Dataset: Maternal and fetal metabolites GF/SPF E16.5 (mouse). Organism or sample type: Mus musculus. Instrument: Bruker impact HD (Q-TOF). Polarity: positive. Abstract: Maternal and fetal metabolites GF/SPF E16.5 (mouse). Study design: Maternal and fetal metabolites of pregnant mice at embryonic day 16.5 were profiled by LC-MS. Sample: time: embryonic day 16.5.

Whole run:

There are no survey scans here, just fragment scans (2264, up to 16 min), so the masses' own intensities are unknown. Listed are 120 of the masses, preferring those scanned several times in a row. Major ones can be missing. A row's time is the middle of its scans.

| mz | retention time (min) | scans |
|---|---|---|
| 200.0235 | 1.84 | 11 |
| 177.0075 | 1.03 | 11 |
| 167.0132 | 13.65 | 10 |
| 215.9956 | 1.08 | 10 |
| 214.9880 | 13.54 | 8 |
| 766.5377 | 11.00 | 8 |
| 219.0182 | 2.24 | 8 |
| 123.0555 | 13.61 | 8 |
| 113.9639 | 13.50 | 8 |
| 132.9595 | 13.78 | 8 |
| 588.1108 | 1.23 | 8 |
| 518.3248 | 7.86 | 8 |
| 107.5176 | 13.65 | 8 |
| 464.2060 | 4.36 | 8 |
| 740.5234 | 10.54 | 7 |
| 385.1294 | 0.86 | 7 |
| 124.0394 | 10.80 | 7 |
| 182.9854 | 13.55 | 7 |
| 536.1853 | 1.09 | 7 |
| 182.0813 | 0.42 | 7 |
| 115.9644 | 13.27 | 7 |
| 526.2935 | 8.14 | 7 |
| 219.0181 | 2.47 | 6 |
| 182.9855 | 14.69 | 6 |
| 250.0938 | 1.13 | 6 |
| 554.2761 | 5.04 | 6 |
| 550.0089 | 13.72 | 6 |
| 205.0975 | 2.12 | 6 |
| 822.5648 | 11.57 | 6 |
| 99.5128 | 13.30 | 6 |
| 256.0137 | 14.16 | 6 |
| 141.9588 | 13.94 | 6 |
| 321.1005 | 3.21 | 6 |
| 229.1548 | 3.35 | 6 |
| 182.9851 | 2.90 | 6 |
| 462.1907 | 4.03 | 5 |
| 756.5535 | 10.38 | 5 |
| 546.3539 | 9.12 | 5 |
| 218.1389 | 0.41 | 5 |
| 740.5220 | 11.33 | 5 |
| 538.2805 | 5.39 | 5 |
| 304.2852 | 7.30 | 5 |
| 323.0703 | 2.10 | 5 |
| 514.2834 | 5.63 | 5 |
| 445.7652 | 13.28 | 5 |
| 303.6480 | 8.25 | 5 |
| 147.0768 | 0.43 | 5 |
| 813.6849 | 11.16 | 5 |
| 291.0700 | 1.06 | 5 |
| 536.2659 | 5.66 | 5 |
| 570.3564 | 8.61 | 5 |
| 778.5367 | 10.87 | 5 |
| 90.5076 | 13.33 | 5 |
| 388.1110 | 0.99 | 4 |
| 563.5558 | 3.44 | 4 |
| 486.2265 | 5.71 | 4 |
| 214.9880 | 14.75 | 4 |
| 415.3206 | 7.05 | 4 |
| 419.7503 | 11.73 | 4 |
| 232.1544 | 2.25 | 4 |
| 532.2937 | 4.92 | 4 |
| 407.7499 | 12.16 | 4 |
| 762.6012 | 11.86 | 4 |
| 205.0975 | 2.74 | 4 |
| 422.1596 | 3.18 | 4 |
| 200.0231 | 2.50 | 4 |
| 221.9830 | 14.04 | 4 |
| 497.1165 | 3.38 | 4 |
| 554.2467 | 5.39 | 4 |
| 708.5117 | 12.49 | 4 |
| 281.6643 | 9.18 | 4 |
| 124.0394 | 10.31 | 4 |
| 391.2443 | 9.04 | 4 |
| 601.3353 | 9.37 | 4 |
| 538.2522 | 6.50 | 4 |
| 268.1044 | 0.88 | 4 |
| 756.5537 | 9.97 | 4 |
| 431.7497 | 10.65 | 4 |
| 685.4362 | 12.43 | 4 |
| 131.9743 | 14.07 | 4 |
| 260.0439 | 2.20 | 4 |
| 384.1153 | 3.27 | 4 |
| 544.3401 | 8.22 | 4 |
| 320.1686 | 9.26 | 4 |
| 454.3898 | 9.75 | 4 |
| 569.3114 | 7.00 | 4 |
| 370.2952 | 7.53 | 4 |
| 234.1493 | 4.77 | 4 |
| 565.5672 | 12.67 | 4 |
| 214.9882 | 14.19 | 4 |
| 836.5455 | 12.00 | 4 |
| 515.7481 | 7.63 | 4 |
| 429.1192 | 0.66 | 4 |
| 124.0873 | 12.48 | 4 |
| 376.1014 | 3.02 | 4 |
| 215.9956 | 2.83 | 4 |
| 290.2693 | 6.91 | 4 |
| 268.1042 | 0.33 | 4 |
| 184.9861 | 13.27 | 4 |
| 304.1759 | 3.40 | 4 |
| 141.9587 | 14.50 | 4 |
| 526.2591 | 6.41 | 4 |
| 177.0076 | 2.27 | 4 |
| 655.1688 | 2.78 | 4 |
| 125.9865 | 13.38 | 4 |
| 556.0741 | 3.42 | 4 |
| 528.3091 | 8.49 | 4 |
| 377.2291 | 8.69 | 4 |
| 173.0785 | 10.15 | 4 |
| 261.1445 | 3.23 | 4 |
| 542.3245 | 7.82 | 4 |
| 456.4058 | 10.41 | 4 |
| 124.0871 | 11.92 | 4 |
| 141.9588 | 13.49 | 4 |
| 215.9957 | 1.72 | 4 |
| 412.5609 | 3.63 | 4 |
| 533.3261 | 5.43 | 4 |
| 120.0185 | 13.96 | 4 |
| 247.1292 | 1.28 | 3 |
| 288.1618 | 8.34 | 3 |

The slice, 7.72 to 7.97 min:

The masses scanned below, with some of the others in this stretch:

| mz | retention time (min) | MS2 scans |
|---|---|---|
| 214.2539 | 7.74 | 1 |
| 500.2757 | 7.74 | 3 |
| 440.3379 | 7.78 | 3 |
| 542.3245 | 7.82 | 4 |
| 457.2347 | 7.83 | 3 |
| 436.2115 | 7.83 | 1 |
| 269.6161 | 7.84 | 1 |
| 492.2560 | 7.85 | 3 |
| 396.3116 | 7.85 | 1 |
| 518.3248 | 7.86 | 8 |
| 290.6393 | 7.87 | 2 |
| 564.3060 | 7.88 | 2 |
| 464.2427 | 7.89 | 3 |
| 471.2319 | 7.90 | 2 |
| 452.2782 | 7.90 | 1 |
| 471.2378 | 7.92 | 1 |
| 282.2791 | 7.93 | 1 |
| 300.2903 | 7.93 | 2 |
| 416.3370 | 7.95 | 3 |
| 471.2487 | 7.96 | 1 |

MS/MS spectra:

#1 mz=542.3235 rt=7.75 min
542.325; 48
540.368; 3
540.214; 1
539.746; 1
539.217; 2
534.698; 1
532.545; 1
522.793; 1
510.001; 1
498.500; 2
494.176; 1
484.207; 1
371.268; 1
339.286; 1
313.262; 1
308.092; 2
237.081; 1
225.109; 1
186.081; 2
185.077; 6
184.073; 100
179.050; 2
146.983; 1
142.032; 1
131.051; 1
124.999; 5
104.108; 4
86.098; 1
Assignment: Level 3: LPC 20:5 | C28H48NO7P | [M+H]+.
Peak assignments: m/z 542.325 C28H49NO7P+ precursor; m/z 184.073 C5H15NO4P+

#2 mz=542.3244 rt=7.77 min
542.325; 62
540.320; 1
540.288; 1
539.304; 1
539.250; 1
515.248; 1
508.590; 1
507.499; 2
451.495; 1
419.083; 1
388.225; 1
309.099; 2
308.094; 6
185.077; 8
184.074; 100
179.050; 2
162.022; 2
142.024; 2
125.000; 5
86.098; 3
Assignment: Probably LPC 20:5, C28H48NO7P, as [M+H]+. This scan alone may not settle the call.
Peak assignments: m/z 184.074 C5H15NO4P+; m/z 125.000 C2H6O4P+

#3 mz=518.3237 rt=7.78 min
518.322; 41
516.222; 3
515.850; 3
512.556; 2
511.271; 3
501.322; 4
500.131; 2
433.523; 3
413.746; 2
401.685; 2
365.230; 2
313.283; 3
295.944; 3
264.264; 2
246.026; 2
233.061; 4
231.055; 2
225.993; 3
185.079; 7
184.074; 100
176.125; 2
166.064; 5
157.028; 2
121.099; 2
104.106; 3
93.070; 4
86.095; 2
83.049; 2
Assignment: Fragments are those of a lysophosphatidylcholine. Mass fits LPC 18:3, C26H48NO7P, as [M+H]+.
Peak assignments: m/z 518.322 C26H49NO7P+ precursor; m/z 184.074 C5H15NO4P+; m/z 166.064 C12H8N+

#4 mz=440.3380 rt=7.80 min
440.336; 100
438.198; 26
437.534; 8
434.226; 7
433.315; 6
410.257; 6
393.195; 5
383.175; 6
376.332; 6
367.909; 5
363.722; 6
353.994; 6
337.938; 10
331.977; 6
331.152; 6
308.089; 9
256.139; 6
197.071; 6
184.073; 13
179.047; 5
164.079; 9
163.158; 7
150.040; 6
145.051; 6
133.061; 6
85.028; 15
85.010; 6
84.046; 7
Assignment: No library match. Formula: undetermined.

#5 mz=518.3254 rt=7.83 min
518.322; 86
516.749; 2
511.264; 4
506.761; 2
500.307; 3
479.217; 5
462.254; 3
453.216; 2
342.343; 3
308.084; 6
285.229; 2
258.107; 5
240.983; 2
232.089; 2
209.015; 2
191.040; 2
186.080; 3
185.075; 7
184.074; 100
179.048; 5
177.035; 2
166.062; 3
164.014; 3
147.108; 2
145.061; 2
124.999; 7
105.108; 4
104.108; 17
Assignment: lysophosphatidylcholine; LPC 18:3; C26H48NO7P; [M+H]+.
Peak assignments: m/z 518.322 C26H49NO7P+ precursor; m/z 184.074 C5H15NO4P+; m/z 104.108 C5H14NO+

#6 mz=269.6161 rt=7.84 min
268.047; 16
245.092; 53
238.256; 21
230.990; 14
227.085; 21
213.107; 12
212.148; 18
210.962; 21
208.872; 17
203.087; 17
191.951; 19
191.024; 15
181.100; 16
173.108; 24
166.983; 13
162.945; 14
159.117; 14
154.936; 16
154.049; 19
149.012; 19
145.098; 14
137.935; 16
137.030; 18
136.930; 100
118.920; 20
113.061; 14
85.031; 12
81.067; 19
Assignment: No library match. Formula: undetermined.

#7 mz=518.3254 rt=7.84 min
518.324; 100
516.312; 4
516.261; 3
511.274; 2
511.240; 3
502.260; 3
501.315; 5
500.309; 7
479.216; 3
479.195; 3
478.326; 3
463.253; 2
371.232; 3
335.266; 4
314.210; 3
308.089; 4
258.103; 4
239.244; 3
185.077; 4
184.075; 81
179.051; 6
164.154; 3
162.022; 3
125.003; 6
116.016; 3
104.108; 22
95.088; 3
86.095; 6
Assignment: Lipid: LPC 18:3 (C26H48NO7P, [M+H]+).
Peak assignments: m/z 518.324 C26H49NO7P+ precursor; m/z 308.089 C11H19NO7P+

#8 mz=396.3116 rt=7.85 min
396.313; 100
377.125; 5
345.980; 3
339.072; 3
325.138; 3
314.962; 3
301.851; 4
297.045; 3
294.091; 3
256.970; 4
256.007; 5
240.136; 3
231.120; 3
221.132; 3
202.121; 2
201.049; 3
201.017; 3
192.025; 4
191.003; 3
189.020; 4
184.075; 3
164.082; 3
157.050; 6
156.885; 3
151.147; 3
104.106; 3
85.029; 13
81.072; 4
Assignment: Tentative composition C23H42NO4+.

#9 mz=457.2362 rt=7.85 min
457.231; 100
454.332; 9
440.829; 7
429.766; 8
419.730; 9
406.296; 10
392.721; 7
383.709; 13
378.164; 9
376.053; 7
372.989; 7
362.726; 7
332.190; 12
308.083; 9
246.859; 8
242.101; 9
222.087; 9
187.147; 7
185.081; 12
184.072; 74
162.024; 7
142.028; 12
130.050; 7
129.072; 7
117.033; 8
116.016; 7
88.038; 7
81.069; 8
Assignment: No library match. Formula: undetermined. By mass alone: 130.050 C5H8NO3+, 81.069 C6H9+.

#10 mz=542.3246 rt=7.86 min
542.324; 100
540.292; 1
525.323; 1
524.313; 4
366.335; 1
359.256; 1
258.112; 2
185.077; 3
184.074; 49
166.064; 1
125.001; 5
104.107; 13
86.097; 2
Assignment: Fragments are those of a lysophosphatidylcholine. Mass fits LPC 20:5, C28H48NO7P, as [M+H]+.
Peak assignments: m/z 542.324 C28H49NO7P+ precursor; m/z 524.313 C28H47NO6P+ (loss of H2O); m/z 184.074 C5H15NO4P+; m/z 125.001 C2H6O4P+; m/z 104.107 C5H14NO+

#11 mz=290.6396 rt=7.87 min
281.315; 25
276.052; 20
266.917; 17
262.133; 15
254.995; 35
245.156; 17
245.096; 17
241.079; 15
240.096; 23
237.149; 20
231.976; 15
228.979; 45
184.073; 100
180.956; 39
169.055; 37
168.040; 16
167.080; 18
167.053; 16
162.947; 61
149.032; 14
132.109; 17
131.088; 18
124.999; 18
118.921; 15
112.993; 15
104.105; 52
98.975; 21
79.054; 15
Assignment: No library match. Formula: undetermined. By mass alone: 79.054 C6H7+.

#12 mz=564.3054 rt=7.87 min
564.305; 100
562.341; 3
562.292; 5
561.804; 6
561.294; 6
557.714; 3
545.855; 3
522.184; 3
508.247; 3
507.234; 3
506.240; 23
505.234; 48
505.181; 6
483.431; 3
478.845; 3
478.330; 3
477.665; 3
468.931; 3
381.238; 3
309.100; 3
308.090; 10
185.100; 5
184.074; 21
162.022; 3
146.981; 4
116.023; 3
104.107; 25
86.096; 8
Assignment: Comes out with scan 1, and the two masses fit one molecule, C28H48NO7P, as [M+H]+ there and [M+Na]+ here. Probably LPC 20:5, C28H48NO7P, as [M+Na]+.
Peak assignments: m/z 564.305 C28H48NNaO7P+ precursor; m/z 505.234 C25H39NaO7P+ (loss of C3H9N); m/z 381.238 C23H34NaO3+; m/z 104.107 C5H14NO+; m/z 86.096 C5H12N+

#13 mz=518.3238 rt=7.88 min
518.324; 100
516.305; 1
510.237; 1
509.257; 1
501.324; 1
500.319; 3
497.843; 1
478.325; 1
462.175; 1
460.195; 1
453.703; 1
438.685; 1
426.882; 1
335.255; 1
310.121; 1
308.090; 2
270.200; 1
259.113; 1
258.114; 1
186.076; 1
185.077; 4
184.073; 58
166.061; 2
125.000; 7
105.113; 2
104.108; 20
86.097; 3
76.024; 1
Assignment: Level 3: LPC 18:3 | C26H48NO7P | [M+H]+.
Peak assignments: m/z 518.324 C26H49NO7P+ precursor; m/z 184.073 C5H15NO4P+; m/z 125.000 C2H6O4P+; m/z 104.108 C5H14NO+; m/z 86.097 C5H12N+

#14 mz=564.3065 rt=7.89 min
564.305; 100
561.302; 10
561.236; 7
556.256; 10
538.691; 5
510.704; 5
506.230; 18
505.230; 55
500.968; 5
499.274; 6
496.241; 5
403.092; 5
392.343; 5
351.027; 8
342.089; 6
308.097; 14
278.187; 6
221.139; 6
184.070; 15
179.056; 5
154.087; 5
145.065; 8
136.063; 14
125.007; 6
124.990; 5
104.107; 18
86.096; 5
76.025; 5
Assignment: Appears at about the same time as scan 1, and together they fit one molecule, C28H48NO7P, as [M+H]+ there and [M+Na]+ here. Probably LPC 20:5, C28H48NO7P, as [M+Na]+.
Peak assignments: m/z 564.305 C28H48NNaO7P+ precursor; m/z 506.230 C24H38NNaO7P+ (loss of C4H10); m/z 505.230 C25H39NaO7P+ (loss of C3H9N); m/z 154.087 C8H12NO2+; m/z 145.065 C10H9O+; m/z 104.107 C5H14NO+; m/z 86.096 C5H12N+

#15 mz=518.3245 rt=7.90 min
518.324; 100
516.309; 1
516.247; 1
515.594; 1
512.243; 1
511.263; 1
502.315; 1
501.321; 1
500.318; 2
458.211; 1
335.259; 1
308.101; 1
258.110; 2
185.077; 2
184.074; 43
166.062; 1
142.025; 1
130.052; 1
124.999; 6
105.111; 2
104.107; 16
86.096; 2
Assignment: LPC 18:3, C26H48NO7P, [M+H]+; lysophosphatidylcholine by its class-specific fragments.
Peak assignments: m/z 518.324 C26H49NO7P+ precursor; m/z 258.110 C8H21NO6P+; m/z 184.074 C5H15NO4P+; m/z 124.999 C2H6O4P+; m/z 104.107 C5H14NO+; m/z 86.096 C5H12N+

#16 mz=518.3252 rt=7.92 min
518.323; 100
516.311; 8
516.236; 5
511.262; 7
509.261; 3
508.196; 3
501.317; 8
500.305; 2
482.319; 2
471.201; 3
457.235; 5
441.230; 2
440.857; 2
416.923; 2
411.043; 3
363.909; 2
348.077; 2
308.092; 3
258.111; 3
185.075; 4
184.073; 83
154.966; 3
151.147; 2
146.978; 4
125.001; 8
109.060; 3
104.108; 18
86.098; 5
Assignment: Tentatively the lipid LPC 18:3 (C26H48NO7P, [M+H]+). This scan alone may not settle the call.
Peak assignments: m/z 518.323 C26H49NO7P+ precursor; m/z 184.073 C5H15NO4P+; m/z 125.001 C2H6O4P+; m/z 104.108 C5H14NO+

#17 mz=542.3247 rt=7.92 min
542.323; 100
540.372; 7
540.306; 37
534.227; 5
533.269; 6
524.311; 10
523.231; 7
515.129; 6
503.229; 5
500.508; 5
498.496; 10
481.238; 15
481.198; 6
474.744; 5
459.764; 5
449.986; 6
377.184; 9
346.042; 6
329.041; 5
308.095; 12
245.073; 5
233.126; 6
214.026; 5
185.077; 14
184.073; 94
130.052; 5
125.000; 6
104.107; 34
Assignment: Tentatively the lipid LPC 20:5 (C28H48NO7P, [M+H]+).
Peak assignments: m/z 542.323 C28H49NO7P+ precursor; m/z 214.026 C8H9NO4P+; m/z 184.073 C5H15NO4P+; m/z 125.000 C2H6O4P+; m/z 104.107 C5H14NO+

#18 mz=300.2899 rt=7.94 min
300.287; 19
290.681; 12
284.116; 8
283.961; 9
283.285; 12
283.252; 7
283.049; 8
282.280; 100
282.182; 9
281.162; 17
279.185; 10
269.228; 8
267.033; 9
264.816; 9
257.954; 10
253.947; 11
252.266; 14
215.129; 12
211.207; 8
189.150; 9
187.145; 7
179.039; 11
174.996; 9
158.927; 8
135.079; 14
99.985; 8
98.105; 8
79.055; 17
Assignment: Ion formula C18H38NO2+; adduct and structure open.

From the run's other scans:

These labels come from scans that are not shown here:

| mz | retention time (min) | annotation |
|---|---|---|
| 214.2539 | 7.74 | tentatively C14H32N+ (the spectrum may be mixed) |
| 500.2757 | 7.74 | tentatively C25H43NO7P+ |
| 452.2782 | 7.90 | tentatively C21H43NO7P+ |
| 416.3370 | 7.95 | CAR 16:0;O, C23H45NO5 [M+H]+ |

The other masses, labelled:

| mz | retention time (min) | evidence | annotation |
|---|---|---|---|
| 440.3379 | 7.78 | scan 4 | no label |
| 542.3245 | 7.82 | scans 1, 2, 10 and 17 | LPC 20:5, C28H48NO7P [M+H]+ |
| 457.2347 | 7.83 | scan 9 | no label |
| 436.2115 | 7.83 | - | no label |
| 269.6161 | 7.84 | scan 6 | no label |
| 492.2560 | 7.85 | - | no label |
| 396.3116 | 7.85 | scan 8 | tentatively C23H42NO4+ |
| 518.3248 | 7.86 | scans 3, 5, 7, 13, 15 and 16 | LPC 18:3, C26H48NO7P [M+H]+ |
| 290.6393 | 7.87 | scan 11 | no label |
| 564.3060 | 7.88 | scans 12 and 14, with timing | probably [M+Na]+ of the molecule that gives 542.3245 (LPC 20:5) |
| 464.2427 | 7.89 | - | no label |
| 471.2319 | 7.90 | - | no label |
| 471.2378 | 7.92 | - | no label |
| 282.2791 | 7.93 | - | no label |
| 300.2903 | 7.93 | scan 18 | probably C18H38NO2+ |
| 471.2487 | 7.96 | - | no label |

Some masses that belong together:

- At 7.82 min, 2 masses probably come from one molecule, LPC 20:5 (C28H48NO7P): 542.3245 [M+H]+ and 564.3060 [M+Na]+.